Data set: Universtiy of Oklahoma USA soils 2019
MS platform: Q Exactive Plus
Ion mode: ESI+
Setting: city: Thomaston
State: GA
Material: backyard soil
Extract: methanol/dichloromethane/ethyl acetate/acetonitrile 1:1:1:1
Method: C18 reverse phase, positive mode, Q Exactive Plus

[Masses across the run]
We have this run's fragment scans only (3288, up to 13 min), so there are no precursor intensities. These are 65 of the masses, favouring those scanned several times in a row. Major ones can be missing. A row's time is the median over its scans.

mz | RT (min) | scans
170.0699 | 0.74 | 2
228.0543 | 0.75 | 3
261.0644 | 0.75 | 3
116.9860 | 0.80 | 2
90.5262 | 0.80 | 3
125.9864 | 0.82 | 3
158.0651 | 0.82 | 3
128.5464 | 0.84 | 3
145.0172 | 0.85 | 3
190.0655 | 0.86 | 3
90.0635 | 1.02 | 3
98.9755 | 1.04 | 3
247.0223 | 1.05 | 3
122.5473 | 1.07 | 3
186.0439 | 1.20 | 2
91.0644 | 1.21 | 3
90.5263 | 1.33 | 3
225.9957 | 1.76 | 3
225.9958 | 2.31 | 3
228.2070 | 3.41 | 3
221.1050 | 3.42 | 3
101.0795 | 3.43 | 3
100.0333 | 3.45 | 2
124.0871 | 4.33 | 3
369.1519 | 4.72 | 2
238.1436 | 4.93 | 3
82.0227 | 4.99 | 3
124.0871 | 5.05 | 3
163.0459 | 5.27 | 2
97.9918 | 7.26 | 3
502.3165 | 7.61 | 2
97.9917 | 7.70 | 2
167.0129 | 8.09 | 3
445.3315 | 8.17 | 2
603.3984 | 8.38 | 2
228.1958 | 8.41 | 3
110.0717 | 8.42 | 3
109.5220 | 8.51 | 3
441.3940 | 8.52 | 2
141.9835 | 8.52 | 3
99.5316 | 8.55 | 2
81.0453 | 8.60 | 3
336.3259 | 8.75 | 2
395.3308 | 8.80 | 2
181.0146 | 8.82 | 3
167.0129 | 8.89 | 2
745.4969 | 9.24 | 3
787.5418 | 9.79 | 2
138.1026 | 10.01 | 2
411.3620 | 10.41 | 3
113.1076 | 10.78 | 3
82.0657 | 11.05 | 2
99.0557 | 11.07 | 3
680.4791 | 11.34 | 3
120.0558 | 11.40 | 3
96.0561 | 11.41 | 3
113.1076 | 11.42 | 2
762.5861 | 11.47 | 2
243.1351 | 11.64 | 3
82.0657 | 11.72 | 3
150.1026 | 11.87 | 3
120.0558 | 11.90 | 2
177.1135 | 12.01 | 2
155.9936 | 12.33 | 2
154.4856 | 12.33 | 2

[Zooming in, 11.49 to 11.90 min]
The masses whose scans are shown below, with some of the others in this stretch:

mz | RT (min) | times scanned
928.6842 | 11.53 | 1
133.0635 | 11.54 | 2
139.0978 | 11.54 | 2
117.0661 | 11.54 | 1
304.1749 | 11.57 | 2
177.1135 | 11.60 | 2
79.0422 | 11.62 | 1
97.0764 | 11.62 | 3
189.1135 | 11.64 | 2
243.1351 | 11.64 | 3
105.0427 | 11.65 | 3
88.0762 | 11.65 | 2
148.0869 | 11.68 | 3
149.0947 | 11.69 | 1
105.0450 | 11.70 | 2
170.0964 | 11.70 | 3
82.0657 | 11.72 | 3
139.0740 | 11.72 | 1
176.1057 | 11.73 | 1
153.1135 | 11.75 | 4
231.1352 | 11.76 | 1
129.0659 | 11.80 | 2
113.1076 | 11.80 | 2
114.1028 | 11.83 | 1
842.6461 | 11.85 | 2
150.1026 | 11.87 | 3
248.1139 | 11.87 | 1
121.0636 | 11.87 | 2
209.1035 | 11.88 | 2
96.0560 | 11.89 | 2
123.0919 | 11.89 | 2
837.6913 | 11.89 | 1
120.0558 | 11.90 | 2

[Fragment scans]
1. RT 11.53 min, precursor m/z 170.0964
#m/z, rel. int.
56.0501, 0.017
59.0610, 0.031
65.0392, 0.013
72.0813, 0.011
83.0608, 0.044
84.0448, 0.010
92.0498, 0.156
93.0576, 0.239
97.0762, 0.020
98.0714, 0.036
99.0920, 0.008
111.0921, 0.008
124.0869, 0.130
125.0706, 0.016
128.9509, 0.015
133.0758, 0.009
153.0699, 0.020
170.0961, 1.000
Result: Composition C12H12N+; not identified further. (p = 1.00). Likely class: Benzene and substituted derivatives.
Peaks: 170.0961 C12H12N+ (precursor); 153.0699 C12H9+ (loss of NH3); 93.0576 C6H7N+•; 92.0498 C6H6N+ (loss of C6H6); 65.0392 C5H5+; 56.0501 C3H6N+

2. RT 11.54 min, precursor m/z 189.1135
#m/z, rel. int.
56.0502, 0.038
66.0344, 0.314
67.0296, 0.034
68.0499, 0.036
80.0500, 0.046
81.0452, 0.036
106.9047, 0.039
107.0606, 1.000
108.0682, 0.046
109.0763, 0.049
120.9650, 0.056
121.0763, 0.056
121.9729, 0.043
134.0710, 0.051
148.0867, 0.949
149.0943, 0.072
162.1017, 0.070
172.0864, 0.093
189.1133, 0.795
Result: Composition C10H13N4+; not identified further. (p = 0.99).
Peaks: 189.1133 C10H13N4+ (precursor); 172.0864 C10H10N3+ (loss of NH3); 148.0867 C8H10N3+ (loss of C2H3N); 134.0710 C7H8N3+ (loss of C3H5N); 121.0763 C7H9N2+ (loss of C3H4N2); 109.0763 C6H9N2+ (loss of C4H4N2); 107.0606 C6H7N2+ (loss of C4H6N2); 80.0500 C5H6N+; 66.0344 C4H4N+

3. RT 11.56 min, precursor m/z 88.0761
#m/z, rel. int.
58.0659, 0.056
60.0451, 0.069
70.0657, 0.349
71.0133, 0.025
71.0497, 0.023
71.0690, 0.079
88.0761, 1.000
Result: Ion C4H10NO+, likely [M+H]+ of C4H9NO; structure open. (p = 0.98).
Chance of each structure for C4H9NO [M+H]+: 2-(1-Aziridinyl)ethanol, OCCN1CC1, p=9%; pyrrolidin-3-ol, OC1CCNC1, p=4%; something else, p=87%
Peaks: 88.0761 C4H10NO+ (precursor); 71.0497 C4H7O+ (loss of NH3); 70.0657 C4H8N+ (loss of H2O); 60.0451 C2H6NO+ (loss of C2H4); 58.0659 C3H8N+ (loss of CH2O)

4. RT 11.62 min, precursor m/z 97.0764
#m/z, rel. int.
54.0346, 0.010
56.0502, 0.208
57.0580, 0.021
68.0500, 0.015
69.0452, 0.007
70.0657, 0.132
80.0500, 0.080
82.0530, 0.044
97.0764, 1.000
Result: Composition C5H9N2+; not identified further. (p = 1.00).
Peaks: 97.0764 C5H9N2+ (precursor); 80.0500 C5H6N+ (loss of NH3); 70.0657 C4H8N+ (loss of HCN); 68.0500 C4H6N+ (loss of CH3N); 56.0502 C3H6N+ (loss of C2H3N); 54.0346 C3H4N+ (loss of C2H5N)

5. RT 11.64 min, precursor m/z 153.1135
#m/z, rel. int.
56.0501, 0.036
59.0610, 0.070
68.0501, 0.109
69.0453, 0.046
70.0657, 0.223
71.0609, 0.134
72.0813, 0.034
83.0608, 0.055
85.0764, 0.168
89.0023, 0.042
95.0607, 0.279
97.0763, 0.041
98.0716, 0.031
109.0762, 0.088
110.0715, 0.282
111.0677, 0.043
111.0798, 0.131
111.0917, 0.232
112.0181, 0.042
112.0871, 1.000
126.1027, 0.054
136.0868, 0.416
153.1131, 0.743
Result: Composition C7H13N4+; not identified further. (p = 1.00).
Peaks: 153.1131 C7H13N4+ (precursor); 136.0868 C7H10N3+ (loss of NH3); 126.1027 C6H12N3+ (loss of HCN); 112.0871 C5H10N3+ (loss of C2H3N); 111.0917 C6H11N2+ (loss of CH2N2); 111.0677 C4H7N4+ (loss of C3H6); 110.0715 C5H8N3+ (loss of C2H5N); 109.0762 C6H9N2+ (loss of CH4N2); 97.0763 C5H9N2+ (loss of C2H4N2); 95.0607 C5H7N2+ (loss of C2H6N2); 85.0764 C4H9N2+ (loss of C3H4N2); 83.0608 C4H7N2+ (loss of C3H6N2); 71.0609 C3H7N2+ (loss of C4H6N2); 70.0657 C4H8N+ (loss of C3H5N3); 69.0453 C3H5N2+ (loss of C4H8N2); 68.0501 C4H6N+ (loss of C3H7N3); 59.0610 C2H7N2+ (loss of C5H6N2)

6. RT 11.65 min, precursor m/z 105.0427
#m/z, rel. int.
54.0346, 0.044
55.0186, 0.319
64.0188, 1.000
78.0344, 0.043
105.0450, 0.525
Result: Composition C6H5N2+; not identified further. (p = 0.91).
Peaks: 105.0450 C6H5N2+ (precursor); 78.0344 C5H4N+ (loss of HCN); 64.0188 C4H2N+ (loss of C2H3N)

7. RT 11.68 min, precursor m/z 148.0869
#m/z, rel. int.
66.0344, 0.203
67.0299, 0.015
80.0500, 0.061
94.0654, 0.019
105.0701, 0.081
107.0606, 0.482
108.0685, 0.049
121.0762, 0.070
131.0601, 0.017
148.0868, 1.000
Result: Composition C8H10N3+; not identified further. (p = 1.00).
Peaks: 148.0868 C8H10N3+ (precursor); 121.0762 C7H9N2+ (loss of HCN); 108.0685 C6H8N2+•; 107.0606 C6H7N2+ (loss of C2H3N); 80.0500 C5H6N+ (loss of C3H4N2); 66.0344 C4H4N+ (loss of C4H6N2)

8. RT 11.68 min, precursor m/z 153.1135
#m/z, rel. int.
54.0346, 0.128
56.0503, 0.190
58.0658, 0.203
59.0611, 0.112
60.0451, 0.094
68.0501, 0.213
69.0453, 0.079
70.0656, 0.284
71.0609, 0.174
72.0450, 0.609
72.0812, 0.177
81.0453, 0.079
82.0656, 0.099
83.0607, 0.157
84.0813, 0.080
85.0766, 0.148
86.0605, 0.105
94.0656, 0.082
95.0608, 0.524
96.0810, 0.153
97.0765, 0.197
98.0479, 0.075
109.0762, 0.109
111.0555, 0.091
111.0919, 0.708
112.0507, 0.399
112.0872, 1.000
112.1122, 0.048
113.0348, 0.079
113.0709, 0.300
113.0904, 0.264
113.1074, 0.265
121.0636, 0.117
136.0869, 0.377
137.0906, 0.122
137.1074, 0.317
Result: Composition C7H13N4+; not identified further. (p = 0.95).
Peaks: 136.0869 C7H10N3+ (loss of NH3); 121.0636 C6H7N3+•; 113.1074 C6H13N2+ (loss of CN2); 112.0872 C5H10N3+ (loss of C2H3N); 111.0919 C6H11N2+ (loss of CH2N2); 109.0762 C6H9N2+ (loss of CH4N2); 97.0765 C5H9N2+ (loss of C2H4N2); 96.0810 C6H10N+ (loss of CH3N3); 95.0608 C5H7N2+ (loss of C2H6N2); 94.0656 C6H8N+ (loss of CH5N3); 85.0766 C4H9N2+ (loss of C3H4N2); 84.0813 C5H10N+ (loss of C2H3N3); 83.0607 C4H7N2+ (loss of C3H6N2); 82.0656 C5H8N+ (loss of C2H5N3); 81.0453 C4H5N2+ (loss of C3H8N2); 72.0812 C4H10N+ (loss of C3H3N3); 71.0609 C3H7N2+ (loss of C4H6N2); 70.0656 C4H8N+ (loss of C3H5N3); 69.0453 C3H5N2+ (loss of C4H8N2); 68.0501 C4H6N+ (loss of C3H7N3); 59.0611 C2H7N2+ (loss of C5H6N2); 58.0658 C3H8N+ (loss of C4H5N3); 56.0503 C3H6N+ (loss of C4H7N3); 54.0346 C3H4N+ (loss of C4H9N3)

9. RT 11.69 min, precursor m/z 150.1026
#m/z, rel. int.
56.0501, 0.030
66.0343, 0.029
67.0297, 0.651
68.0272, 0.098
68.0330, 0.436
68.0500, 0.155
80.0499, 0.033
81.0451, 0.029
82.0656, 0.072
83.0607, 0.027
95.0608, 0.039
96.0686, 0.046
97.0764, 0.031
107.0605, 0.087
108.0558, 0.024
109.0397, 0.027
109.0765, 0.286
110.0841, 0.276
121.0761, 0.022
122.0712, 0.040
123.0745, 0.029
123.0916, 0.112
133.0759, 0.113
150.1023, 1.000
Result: Composition C8H12N3+; not identified further. (p = 0.98).
Peaks: 150.1023 C8H12N3+ (precursor); 133.0759 C8H9N2+ (loss of NH3); 123.0916 C7H11N2+ (loss of HCN); 122.0712 C6H8N3+ (loss of C2H4); 109.0765 C6H9N2+ (loss of C2H3N); 107.0605 C6H7N2+ (loss of C2H5N); 97.0764 C5H9N2+ (loss of C3H3N); 95.0608 C5H7N2+ (loss of C3H5N); 83.0607 C4H7N2+ (loss of C4H5N); 82.0656 C5H8N+ (loss of C3H4N2); 81.0451 C4H5N2+ (loss of C4H7N); 80.0499 C5H6N+ (loss of C3H6N2); 68.0500 C4H6N+ (loss of C4H6N2); 67.0297 C3H3N2+ (loss of C5H9N); 66.0343 C4H4N+ (loss of C4H8N2); 56.0501 C3H6N+ (loss of C5H6N2)

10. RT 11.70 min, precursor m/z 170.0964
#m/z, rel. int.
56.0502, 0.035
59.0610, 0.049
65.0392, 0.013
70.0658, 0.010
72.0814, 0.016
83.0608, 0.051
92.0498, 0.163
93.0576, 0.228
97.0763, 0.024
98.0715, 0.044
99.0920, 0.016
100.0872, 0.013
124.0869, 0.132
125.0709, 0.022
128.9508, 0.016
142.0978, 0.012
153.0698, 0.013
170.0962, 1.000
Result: Composition C12H12N+; not identified further. (p = 1.00). Likely class: Benzene and substituted derivatives.
Peaks: 170.0962 C12H12N+ (precursor); 153.0698 C12H9+ (loss of NH3); 93.0576 C6H7N+•; 92.0498 C6H6N+ (loss of C6H6); 70.0658 C4H8N+; 65.0392 C5H5+; 56.0502 C3H6N+

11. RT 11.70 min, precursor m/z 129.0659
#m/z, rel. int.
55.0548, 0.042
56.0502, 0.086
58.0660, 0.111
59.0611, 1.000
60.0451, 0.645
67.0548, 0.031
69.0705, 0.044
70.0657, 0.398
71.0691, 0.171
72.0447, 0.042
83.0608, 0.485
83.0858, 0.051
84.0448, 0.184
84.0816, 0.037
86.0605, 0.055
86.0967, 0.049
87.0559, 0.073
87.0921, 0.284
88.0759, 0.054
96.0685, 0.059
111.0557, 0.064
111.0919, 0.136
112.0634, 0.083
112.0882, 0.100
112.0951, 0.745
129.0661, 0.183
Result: Composition C5H9N2O2+; not identified further. (p = 0.99).
Peaks: 129.0661 C5H9N2O2+ (precursor); 111.0557 C5H7N2O+ (loss of H2O); 87.0559 C3H7N2O+ (loss of C2H2O); 86.0605 C4H8NO+ (loss of HNCO); 84.0448 C4H6NO+ (loss of CH3NO); 83.0608 C4H7N2+ (loss of CH2O2); 72.0447 C3H6NO+ (loss of C2H3NO); 70.0657 C4H8N+ (loss of CHNO2); 60.0451 C2H6NO+ (loss of C3H3NO); 59.0611 C2H7N2+ (loss of C3H2O2); 58.0660 C3H8N+ (loss of C2HNO2); 56.0502 C3H6N+ (loss of C2H3NO2); 55.0548 C4H7+ (loss of CH2N2O2)

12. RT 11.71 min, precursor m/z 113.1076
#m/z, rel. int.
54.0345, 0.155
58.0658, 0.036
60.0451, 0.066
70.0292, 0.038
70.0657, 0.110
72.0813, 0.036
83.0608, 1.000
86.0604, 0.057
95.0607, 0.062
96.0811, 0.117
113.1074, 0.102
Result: Ion C6H13N2+, likely [M+H]+ of C6H12N2; structure open. (p = 0.96).
Peaks: 113.1074 C6H13N2+ (precursor); 96.0811 C6H10N+ (loss of NH3); 83.0608 C4H7N2+ (loss of C2H6); 70.0657 C4H8N+ (loss of C2H5N); 54.0345 C3H4N+ (loss of C3H9N)

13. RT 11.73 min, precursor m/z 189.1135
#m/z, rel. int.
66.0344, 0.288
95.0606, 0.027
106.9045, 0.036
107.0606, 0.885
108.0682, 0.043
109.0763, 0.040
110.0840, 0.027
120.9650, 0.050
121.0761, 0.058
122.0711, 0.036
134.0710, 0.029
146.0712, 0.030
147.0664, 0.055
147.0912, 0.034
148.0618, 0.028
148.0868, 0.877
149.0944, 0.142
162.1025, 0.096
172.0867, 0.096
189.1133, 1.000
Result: Composition C10H13N4+; not identified further. (p = 0.99).
Peaks: 189.1133 C10H13N4+ (precursor); 172.0867 C10H10N3+ (loss of NH3); 162.1025 C9H12N3+ (loss of HCN); 149.0944 C8H11N3+•; 148.0868 C8H10N3+ (loss of C2H3N); 147.0664 C7H7N4+ (loss of C3H6); 122.0711 C6H8N3+ (loss of C4H5N); 121.0761 C7H9N2+ (loss of C3H4N2); 109.0763 C6H9N2+ (loss of C4H4N2); 107.0606 C6H7N2+ (loss of C4H6N2); 66.0344 C4H4N+

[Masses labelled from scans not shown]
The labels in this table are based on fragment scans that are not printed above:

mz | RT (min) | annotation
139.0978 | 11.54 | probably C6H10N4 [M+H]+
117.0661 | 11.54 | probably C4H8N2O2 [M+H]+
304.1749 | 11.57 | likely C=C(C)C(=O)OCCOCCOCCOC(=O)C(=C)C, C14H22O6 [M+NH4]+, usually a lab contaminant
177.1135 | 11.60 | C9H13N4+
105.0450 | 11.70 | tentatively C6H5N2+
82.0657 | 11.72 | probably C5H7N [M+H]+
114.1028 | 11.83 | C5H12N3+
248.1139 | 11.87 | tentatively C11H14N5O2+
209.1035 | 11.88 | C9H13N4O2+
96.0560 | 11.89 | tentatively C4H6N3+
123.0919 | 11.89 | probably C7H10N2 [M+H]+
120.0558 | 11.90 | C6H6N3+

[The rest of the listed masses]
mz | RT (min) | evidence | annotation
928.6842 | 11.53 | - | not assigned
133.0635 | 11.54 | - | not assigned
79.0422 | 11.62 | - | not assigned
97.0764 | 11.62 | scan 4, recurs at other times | C5H9N2+ (perhaps background, or a peak's tail)
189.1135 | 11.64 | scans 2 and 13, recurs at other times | C10H13N4+ (perhaps background, or a peak's tail)
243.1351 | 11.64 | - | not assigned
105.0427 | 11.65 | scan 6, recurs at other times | C6H5N2+ (perhaps background, or a peak's tail)
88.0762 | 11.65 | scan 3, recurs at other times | probably C4H9NO [M+H]+ (perhaps background, or a peak's tail)
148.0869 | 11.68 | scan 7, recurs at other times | C8H10N3+ (perhaps background, or a peak's tail)
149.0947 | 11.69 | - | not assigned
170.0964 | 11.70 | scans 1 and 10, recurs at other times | C12H12N+ (perhaps background, or a peak's tail)
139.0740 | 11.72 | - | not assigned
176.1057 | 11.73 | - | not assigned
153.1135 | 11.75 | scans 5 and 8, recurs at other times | C7H13N4+ (perhaps background, or a peak's tail)
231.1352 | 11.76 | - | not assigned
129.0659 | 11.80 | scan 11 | C5H9N2O2+
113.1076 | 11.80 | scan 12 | probably C6H12N2 [M+H]+
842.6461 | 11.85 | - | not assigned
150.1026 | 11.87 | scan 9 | C8H12N3+
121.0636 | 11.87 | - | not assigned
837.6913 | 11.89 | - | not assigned